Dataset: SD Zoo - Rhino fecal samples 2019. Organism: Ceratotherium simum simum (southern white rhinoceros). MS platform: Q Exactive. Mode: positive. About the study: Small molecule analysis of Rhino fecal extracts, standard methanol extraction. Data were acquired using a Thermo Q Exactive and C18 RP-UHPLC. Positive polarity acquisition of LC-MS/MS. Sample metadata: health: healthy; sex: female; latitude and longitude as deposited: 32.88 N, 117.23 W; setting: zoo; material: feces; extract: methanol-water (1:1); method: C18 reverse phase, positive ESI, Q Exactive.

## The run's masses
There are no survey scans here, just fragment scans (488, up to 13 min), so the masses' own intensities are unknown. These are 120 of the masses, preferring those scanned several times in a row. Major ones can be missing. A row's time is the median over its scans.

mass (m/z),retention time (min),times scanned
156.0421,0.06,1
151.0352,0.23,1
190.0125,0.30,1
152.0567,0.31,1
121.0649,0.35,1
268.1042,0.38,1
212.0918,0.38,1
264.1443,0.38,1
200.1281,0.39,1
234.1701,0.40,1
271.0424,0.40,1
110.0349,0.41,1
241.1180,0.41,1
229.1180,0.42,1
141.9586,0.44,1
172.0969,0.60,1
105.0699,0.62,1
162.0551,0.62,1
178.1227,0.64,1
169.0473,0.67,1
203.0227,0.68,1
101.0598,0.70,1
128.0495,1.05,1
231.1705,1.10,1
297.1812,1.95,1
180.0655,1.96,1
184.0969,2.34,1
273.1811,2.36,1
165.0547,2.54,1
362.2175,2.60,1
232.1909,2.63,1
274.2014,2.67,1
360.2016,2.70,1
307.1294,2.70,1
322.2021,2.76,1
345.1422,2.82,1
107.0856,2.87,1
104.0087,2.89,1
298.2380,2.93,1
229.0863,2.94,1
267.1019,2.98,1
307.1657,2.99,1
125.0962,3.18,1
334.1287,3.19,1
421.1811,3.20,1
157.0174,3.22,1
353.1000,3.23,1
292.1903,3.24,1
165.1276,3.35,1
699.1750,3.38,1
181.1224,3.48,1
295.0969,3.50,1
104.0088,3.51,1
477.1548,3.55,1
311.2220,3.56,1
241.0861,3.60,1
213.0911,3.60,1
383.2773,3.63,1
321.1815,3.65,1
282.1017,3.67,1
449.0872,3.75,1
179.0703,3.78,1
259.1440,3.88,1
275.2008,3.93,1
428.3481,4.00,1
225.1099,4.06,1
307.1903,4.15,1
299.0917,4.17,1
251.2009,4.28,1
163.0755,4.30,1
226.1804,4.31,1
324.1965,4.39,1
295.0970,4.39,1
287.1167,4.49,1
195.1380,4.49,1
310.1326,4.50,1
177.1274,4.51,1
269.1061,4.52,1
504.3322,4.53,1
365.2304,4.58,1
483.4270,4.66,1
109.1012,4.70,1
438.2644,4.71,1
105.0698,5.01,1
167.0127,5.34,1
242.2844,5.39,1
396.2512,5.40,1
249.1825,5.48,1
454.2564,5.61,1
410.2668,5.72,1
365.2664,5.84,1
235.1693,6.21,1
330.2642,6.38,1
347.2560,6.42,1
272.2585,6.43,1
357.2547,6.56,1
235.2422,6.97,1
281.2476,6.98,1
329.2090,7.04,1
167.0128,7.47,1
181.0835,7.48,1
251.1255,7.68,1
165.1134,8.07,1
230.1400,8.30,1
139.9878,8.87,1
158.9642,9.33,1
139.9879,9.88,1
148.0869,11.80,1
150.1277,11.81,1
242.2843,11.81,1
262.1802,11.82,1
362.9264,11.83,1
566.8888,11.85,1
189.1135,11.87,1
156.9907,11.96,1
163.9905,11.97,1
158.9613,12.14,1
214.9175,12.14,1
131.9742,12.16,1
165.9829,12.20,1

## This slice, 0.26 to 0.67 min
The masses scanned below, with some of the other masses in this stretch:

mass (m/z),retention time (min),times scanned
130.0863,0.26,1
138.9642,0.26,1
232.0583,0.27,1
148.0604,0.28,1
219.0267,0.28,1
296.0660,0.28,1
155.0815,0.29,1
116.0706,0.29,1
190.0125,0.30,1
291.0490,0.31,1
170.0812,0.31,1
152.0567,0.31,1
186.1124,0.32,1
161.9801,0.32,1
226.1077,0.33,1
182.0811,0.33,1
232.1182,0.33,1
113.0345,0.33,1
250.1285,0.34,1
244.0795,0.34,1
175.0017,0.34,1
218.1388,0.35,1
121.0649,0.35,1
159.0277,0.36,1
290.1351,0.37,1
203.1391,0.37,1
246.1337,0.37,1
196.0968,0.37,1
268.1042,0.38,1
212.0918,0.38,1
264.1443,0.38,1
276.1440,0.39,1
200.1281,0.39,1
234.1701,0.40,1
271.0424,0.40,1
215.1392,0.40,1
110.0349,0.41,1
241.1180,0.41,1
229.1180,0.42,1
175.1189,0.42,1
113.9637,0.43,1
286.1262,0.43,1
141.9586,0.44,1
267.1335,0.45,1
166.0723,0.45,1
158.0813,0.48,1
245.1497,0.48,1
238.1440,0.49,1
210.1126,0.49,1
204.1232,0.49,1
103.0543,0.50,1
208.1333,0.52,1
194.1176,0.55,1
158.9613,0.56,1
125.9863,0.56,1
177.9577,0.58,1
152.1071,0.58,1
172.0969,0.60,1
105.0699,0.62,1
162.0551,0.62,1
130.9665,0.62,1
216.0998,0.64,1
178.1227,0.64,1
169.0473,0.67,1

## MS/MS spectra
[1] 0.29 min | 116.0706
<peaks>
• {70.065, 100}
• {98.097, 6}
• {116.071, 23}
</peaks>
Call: The ion is C5H10NO2+. (p = 1.00). Class: Carboxylic acids and derivatives.
Fragment ions:
116.071: C5H10NO2+ precursor
70.065: C4H8N+ loss of CH2O2

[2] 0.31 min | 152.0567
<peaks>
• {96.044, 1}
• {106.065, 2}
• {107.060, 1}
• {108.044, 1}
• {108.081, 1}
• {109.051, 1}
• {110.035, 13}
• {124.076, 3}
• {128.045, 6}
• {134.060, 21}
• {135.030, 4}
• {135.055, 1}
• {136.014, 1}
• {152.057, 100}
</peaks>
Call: The ion is C5H6N5O+.

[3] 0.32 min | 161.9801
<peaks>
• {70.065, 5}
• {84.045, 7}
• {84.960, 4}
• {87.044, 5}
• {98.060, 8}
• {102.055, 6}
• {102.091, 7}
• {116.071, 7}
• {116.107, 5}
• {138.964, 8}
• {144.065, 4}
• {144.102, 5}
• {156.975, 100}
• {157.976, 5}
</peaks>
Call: No confident formula. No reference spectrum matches.

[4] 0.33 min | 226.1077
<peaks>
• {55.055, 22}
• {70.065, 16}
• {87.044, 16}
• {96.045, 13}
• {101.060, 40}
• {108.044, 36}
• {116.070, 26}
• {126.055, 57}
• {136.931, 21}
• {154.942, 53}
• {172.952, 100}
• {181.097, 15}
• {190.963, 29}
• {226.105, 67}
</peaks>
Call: By mass alone: 126.055 C6H8NO2+, 116.070 C5H10NO2+, 108.044 C6H6NO+, 101.060 C5H9O2+, 96.045 C5H6NO+, 87.044 C4H7O2+, 70.065 C4H8N+, 55.055 C4H7+. No confident formula. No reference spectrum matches.

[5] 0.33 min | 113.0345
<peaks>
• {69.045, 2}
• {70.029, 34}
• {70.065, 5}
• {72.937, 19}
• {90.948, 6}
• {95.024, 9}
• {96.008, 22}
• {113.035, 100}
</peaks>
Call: Uracil, C4H4N2O2, [M+H]+, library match (level 2). SMILES O=c1cc[nH]c(=O)[nH]1. Compound class: Organoheterocyclic compounds > Diazines.
Fragment ions:
113.035: C4H5N2O2+ precursor
96.008: C4H2NO2+ loss of NH3
95.024: C4H3N2O+ loss of H2O
70.029: C3H4NO+ loss of HNCO
69.045: C3H5N2+ loss of CO2

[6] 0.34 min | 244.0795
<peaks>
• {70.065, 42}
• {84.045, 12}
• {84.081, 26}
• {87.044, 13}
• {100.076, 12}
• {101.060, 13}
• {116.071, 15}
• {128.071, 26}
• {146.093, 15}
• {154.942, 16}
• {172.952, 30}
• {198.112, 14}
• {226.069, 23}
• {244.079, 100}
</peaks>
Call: Ion formula probably C8H15NNaO6+. (p = 0.66).
Fragment ions:
244.079: C8H15NNaO6+ precursor
226.069: C8H13NNaO5+ loss of H2O
128.071: C6H10NO2+
116.071: C5H10NO2+
101.060: C5H9O2+
100.076: C5H10NO+
87.044: C4H7O2+
84.081: C5H10N+
84.045: C4H6NO+
70.065: C4H8N+

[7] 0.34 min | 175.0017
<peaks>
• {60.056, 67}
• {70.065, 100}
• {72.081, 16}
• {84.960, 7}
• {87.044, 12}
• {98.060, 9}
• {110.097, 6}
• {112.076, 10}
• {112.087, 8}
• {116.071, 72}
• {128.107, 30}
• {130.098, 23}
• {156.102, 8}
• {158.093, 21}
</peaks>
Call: No confident formula. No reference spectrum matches.

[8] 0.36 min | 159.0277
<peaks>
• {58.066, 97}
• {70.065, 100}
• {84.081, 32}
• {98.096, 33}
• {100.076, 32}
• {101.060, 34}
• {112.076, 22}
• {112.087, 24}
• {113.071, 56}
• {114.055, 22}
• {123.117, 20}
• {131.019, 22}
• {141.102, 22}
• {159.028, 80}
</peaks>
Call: The ion is C5H4N4NaO+. Another ion of the same compound would help confirm this.

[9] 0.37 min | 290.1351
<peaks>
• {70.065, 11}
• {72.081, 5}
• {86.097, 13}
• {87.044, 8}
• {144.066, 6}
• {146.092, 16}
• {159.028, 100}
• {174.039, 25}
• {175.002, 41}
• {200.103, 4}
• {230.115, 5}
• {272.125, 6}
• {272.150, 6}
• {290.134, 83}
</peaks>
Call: Ion formula probably C11H20N3O6+. This spectrum alone may not be enough to confirm it. (p = 0.58).
Fragment ions:
290.134: C11H20N3O6+ precursor
272.125: C11H18N3O5+ loss of H2O
200.103: C8H14N3O3+ loss of C3H6O3
159.028: C4H5N3O4+•
146.092: C5H12N3O2+
144.066: C6H10NO3+
87.044: C4H7O2+
86.097: C5H12N+
72.081: C4H10N+
70.065: C4H8N+

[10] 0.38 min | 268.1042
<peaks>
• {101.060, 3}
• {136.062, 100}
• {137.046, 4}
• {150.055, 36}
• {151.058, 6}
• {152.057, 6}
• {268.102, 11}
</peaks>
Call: [M+H]+ of C10H13N5O4, probably Adenosine, Nc1ncnc2c1ncn2C1OC(CO)C(O)C1O. (p = 0.75). Class: Purine nucleosides.
Fragment ions:
268.102: C10H14N5O4+ precursor
150.055: C8H8NO2+
137.046: C5H5N4O+
136.062: C5H6N5+ protonated adenine
Structure candidates for C10H13N5O4 [M+H]+, most likely first:
75% Adenosine, Nc1ncnc2c1ncn2C1OC(CO)C(O)C1O
25% none of these

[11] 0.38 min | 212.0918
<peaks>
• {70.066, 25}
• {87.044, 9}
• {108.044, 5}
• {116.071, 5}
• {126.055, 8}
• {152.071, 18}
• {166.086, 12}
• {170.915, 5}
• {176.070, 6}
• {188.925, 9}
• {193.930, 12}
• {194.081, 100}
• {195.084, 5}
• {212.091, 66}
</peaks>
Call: Likely formula C10H13NO4 ([M+H]+, ion C10H14NO4+). (p = 0.89).
Fragment ions:
212.091: C10H14NO4+ precursor
194.081: C10H12NO3+ loss of H2O
176.070: C10H10NO2+ loss of 2 H2O
166.086: C9H12NO2+ loss of CH2O2
152.071: C8H10NO2+ loss of C2H4O2
126.055: C6H8NO2+ loss of C4H6O2
116.071: C5H10NO2+ loss of C5H4O2
108.044: C6H6NO+
87.044: C4H7O2+
70.066: C4H8N+
Structure candidates for C10H13NO4 [M+H]+, most likely first:
31% 4-[2-formyl-5-(hydroxymethyl)pyrrol-1-yl]butanoic acid, O=Cc1ccc(CO)n1CCCC(=O)O
69% none of these

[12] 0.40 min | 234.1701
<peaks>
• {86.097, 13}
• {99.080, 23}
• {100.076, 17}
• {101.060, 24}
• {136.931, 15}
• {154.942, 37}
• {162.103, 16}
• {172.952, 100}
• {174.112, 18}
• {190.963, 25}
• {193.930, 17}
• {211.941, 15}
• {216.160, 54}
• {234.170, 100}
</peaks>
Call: Likely formula C11H23NO4 ([M+H]+, ion C11H24NO4+).

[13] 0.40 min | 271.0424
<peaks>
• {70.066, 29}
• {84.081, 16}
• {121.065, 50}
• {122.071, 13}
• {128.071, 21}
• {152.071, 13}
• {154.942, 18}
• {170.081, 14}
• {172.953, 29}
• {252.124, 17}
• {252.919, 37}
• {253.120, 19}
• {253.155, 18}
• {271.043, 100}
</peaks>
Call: By mass alone: 70.066 C4H8N+. No confident formula. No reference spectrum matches.

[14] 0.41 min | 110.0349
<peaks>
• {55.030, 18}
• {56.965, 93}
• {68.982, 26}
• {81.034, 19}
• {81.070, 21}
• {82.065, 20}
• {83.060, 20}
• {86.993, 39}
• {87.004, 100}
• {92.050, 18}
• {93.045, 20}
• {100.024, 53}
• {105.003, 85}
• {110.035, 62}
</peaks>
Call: The ion is C4H4N3O+. May be an in-source fragment. Much of the strong signal is not assigned to this ion.

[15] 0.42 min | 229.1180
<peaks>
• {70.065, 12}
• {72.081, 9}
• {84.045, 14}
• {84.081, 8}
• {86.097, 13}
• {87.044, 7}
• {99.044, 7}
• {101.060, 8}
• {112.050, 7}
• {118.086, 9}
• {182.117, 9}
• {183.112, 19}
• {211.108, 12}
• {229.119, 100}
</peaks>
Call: Tentatively Pyroglutamylvaline, CC(C)C(NC(=O)C1CCC(=O)N1)C(=O)O or a related isomer (C10H16N2O4, [M+H]+). (p = 0.56). Class: Carboxylic acids and derivatives.
Fragment ions:
229.119: C10H17N2O4+ precursor
211.108: C10H15N2O3+ loss of H2O
183.112: C9H15N2O2+ loss of CH2O2
118.086: C5H12NO2+
101.060: C5H9O2+
99.044: C5H7O2+
87.044: C4H7O2+
86.097: C5H12N+
84.081: C5H10N+
84.045: C4H6NO+
72.081: C4H10N+
70.065: C4H8N+

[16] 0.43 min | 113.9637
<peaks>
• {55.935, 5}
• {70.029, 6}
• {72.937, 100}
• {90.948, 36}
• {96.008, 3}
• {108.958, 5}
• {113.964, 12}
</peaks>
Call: Likely inorganic or metal-containing ion. (p = 0.80)

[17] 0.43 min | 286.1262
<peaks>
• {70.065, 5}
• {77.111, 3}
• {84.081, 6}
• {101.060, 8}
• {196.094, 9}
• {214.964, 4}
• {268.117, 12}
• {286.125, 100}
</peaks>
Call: Ion formula probably C11H21NNaO6+. (p = 0.65).
Fragment ions:
286.125: C11H21NNaO6+ precursor
268.117: C11H19NNaO5+ loss of H2O
196.094: C8H15NNaO3+ loss of C3H6O3
101.060: C5H9O2+
84.081: C5H10N+
70.065: C4H8N+

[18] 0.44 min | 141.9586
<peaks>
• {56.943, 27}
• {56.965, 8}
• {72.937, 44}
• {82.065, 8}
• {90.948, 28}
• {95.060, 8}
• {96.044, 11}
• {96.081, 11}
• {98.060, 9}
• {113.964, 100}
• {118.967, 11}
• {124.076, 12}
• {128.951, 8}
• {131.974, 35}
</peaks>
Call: Probably not a sample metabolite as such: iron adduct ion, FeC3H4NO2+. (p = 0.97)

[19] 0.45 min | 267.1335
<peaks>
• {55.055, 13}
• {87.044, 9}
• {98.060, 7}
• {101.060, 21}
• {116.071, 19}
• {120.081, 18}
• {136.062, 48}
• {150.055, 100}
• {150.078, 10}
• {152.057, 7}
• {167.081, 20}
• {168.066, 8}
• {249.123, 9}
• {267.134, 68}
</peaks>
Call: By mass alone: 168.066 C8H10NO3+, 167.081 C8H11N2O2+, 150.078 C6H8N5+, 136.062 C5H6N5+, 120.081 C8H10N+, 116.071 C5H10NO2+, 101.060 C5H9O2+, 98.060 C5H8NO+, 87.044 C4H7O2+, 55.055 C4H7+. No confident formula. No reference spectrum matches.

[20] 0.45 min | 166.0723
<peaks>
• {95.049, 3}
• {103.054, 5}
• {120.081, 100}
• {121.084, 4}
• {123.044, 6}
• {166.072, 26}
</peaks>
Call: Ion formula probably C6H8N5O+. This spectrum alone may not be enough to confirm it. Much of the strong signal is not assigned to this ion.

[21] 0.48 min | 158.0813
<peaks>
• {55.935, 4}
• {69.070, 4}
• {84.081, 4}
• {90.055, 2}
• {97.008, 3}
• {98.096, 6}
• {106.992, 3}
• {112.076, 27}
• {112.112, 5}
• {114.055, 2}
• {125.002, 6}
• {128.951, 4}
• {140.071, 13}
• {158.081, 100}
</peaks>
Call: Likely formula C7H11NO3 ([M+H]+, ion C7H12NO3+). (p = 0.82).
Fragment ions:
158.081: C7H12NO3+ precursor
140.071: C7H10NO2+ loss of H2O
114.055: C5H8NO2+ loss of C2H4O
112.076: C6H10NO+ loss of CH2O2
90.055: C3H8NO2+ loss of C4H4O
84.081: C5H10N+ loss of C2H2O3
69.070: C5H9+ loss of C2H3NO3

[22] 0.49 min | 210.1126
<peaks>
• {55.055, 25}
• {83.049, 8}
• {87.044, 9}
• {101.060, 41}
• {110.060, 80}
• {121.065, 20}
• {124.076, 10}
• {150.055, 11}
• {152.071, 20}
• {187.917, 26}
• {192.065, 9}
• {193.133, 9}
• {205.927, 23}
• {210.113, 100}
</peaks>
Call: Likely formula C11H15NO3 ([M+H]+, ion C11H16NO3+). (p = 0.73).
Fragment ions:
210.113: C11H16NO3+ precursor
152.071: C8H10NO2+ loss of C3H6O
150.055: C8H8NO2+ loss of C3H8O
124.076: C7H10NO+ loss of C4H6O2
121.065: C8H9O+ loss of C3H7NO2
110.060: C6H8NO+
101.060: C5H9O2+
87.044: C4H7O2+
83.049: C5H7O+
55.055: C4H7+

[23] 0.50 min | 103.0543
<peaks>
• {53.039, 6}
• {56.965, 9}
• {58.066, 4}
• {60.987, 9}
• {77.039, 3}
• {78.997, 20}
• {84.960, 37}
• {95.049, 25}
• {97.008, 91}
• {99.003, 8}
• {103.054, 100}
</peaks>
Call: The ion is C8H7+. Another ion of the same compound would help confirm this. Much of the strong signal is not assigned to this ion.

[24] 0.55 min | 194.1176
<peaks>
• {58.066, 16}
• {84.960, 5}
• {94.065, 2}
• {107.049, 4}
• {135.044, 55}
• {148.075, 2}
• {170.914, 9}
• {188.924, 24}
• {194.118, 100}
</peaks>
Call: Tentatively (4-carboxyphenyl)methyl-trimethylazanium, C[N+](C)(C)Cc1ccc(C(=O)O)cc1 (C11H16NO2, [M]+). (p = 0.67). Class: Benzene and substituted derivatives.
Fragment ions:
194.118: C11H16NO2+ precursor
135.044: C8H7O2+ loss of C3H9N
107.049: C7H7O+ loss of C4H9NO
58.066: C3H8N+
Structure candidates for C11H16NO2 [M]+, most likely first:
67% (4-carboxyphenyl)methyl-trimethylazanium, C[N+](C)(C)Cc1ccc(C(=O)O)cc1
3% (3-carboxyphenyl)methyl-trimethylazanium, C[N+](C)(C)Cc1cccc(C(=O)O)c1
30% none of these

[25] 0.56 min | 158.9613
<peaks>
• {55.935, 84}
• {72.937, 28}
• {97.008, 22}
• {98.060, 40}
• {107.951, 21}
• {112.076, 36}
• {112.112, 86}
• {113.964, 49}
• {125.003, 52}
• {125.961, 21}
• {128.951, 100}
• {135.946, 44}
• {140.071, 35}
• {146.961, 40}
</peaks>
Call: Likely salt cluster ion. (p = 0.97)

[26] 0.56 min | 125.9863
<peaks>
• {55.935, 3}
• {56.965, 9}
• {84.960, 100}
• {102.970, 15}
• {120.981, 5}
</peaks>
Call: Probably not a sample metabolite as such: calcium adduct ion, CaC3H4NO2+. (p = 0.65)

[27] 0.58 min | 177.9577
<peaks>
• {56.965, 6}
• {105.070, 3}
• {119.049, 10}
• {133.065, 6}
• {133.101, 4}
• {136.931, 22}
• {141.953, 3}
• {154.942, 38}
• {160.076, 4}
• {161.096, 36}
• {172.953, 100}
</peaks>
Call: Likely inorganic or metal-containing ion. (p = 0.80)

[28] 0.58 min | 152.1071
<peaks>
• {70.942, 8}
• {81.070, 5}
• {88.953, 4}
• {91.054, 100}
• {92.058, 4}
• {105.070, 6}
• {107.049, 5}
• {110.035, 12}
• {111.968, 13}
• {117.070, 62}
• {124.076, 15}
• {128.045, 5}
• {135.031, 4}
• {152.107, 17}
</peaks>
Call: [M+H]+ of C9H13NO, probably Phenylalaninol, NC(CO)Cc1ccccc1. (p = 0.76). Class: Benzene and substituted derivatives.
Fragment ions:
152.107: C9H14NO+ precursor
124.076: C7H10NO+ loss of C2H4
117.070: C9H9+ loss of H2O + NH3
107.049: C7H7O+ loss of C2H7N
105.070: C8H9+ loss of CH5NO
91.054: C7H7+ benzyl/tropylium
81.070: C6H9+ loss of C3H5NO
Structure candidates for C9H13NO [M+H]+, most likely first:
76% Phenylalaninol, NC(CO)Cc1ccccc1
24% none of these

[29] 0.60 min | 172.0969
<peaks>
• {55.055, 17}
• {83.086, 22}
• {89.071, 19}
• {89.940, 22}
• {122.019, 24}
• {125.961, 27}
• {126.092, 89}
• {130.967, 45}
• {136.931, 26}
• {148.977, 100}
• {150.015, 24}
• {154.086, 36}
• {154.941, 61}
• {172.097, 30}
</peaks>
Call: Likely formula C8H13NO3 ([M+H]+, ion C8H14NO3+). Much of the strong signal is not assigned to this ion.

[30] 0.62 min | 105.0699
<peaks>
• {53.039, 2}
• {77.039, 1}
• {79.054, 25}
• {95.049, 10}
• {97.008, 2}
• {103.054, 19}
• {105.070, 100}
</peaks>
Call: The ion is C8H9+.

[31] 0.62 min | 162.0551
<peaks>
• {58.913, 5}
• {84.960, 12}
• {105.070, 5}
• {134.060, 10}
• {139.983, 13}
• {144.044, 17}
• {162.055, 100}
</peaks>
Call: Ion formula probably C9H8NO2+.

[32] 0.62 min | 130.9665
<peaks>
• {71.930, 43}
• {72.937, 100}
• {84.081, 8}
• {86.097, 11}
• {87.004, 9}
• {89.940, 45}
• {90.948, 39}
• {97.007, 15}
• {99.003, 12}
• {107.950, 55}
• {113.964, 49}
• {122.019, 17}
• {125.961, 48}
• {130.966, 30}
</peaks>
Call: Probably not a sample metabolite as such: iron adduct ion, FeC2H5NO2+. (p = 0.97)

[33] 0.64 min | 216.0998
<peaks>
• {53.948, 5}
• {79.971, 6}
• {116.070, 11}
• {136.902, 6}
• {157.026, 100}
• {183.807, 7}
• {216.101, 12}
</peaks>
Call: Likely formula C11H15NO2 ([M+Na]+, ion C11H15NNaO2+). (p = 0.71).
Fragment ions:
216.101: C11H15NNaO2+ precursor
157.026: C8H6NaO2+ loss of C3H9N
116.070: C5H10NO2+

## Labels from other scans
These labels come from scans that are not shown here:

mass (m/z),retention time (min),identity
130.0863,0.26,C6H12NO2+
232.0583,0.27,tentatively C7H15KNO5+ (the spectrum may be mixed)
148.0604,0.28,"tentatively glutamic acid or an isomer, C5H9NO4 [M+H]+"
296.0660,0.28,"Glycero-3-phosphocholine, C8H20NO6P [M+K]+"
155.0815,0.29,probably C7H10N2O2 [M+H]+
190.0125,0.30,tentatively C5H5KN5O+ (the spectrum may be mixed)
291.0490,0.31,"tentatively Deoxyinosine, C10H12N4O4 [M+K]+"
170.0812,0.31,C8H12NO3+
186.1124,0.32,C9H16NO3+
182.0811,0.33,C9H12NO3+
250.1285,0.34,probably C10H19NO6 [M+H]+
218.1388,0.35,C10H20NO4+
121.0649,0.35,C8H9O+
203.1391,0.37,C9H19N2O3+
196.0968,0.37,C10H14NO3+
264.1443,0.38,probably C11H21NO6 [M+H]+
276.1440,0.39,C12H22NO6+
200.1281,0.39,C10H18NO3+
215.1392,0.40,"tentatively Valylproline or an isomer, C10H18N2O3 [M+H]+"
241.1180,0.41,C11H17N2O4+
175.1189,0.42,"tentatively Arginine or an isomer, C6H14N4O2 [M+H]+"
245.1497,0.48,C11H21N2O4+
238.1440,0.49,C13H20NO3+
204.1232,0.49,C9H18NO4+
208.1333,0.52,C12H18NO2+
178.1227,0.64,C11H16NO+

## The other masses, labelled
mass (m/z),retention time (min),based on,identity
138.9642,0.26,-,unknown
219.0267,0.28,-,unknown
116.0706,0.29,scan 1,C5H10NO2+
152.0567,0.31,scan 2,probably C5H6N5O+
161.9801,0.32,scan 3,unknown
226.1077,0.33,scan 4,unknown
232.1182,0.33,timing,probably [M+H-H2O]+ of the molecule that gives 250.1285 (C10H19NO6)
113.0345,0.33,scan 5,"putatively Uracil, C4H4N2O2 [M+H]+"
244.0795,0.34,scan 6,tentatively C8H15NNaO6+
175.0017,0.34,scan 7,unknown
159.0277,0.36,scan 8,probably C5H4N4NaO+
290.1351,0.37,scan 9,tentatively C11H20N3O6+
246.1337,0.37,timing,probably [M+H-H2O]+ of the molecule that gives 264.1443 (C11H21NO6)
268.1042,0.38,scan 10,"likely Adenosine, C10H13N5O4 [M+H]+"
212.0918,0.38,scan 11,probably C10H13NO4 [M+H]+
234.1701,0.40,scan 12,probably C11H23NO4 [M+H]+
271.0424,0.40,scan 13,unknown
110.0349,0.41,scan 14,probably C4H4N3O+ (the spectrum may be mixed)
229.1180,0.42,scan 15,"tentatively Pyroglutamylvaline or an isomer, C10H16N2O4 [M+H]+"
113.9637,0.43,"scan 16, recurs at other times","probably an inorganic or metal-containing ion (perhaps background, or a peak's tail)"
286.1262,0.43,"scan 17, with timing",probably [M+Na]+ of the molecule that gives 264.1443 (C11H21NO6)
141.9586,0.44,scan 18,probably an iron adduct ion
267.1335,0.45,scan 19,unknown
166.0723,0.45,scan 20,tentatively C6H8N5O+ (the spectrum may be mixed)
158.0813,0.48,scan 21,probably C7H11NO3 [M+H]+
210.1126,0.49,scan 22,probably C11H15NO3 [M+H]+
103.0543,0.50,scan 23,probably C8H7+ (the spectrum may be mixed)
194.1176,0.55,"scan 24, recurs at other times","tentatively (4-carboxyphenyl)methyl-trimethylazanium, C11H16NO2 [M]+, usually a lab contaminant (perhaps background, or a peak's tail)"
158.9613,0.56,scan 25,probably a salt cluster ion
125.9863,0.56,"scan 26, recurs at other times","probably a calcium adduct ion (perhaps background, or a peak's tail)"
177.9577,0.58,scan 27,probably an inorganic or metal-containing ion
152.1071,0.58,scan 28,"likely Phenylalaninol, C9H13NO [M+H]+"
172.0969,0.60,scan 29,probably C8H13NO3 [M+H]+ (the spectrum may be mixed)
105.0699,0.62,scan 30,probably C8H9+
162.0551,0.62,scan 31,tentatively C9H8NO2+
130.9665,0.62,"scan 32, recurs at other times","probably an iron adduct ion (perhaps background, or a peak's tail)"
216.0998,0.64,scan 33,probably C11H15NO2 [M+Na]+
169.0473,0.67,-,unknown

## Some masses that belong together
- At 0.34 min, 2 masses probably come from one molecule, C10H19NO6: 250.1285 [M+H]+ and 232.1182 [M+H-H2O]+.
- At 0.38 min, 3 masses probably come from one molecule, C11H21NO6: 264.1443 [M+H]+, 286.1262 [M+Na]+ and 246.1337 [M+H-H2O]+.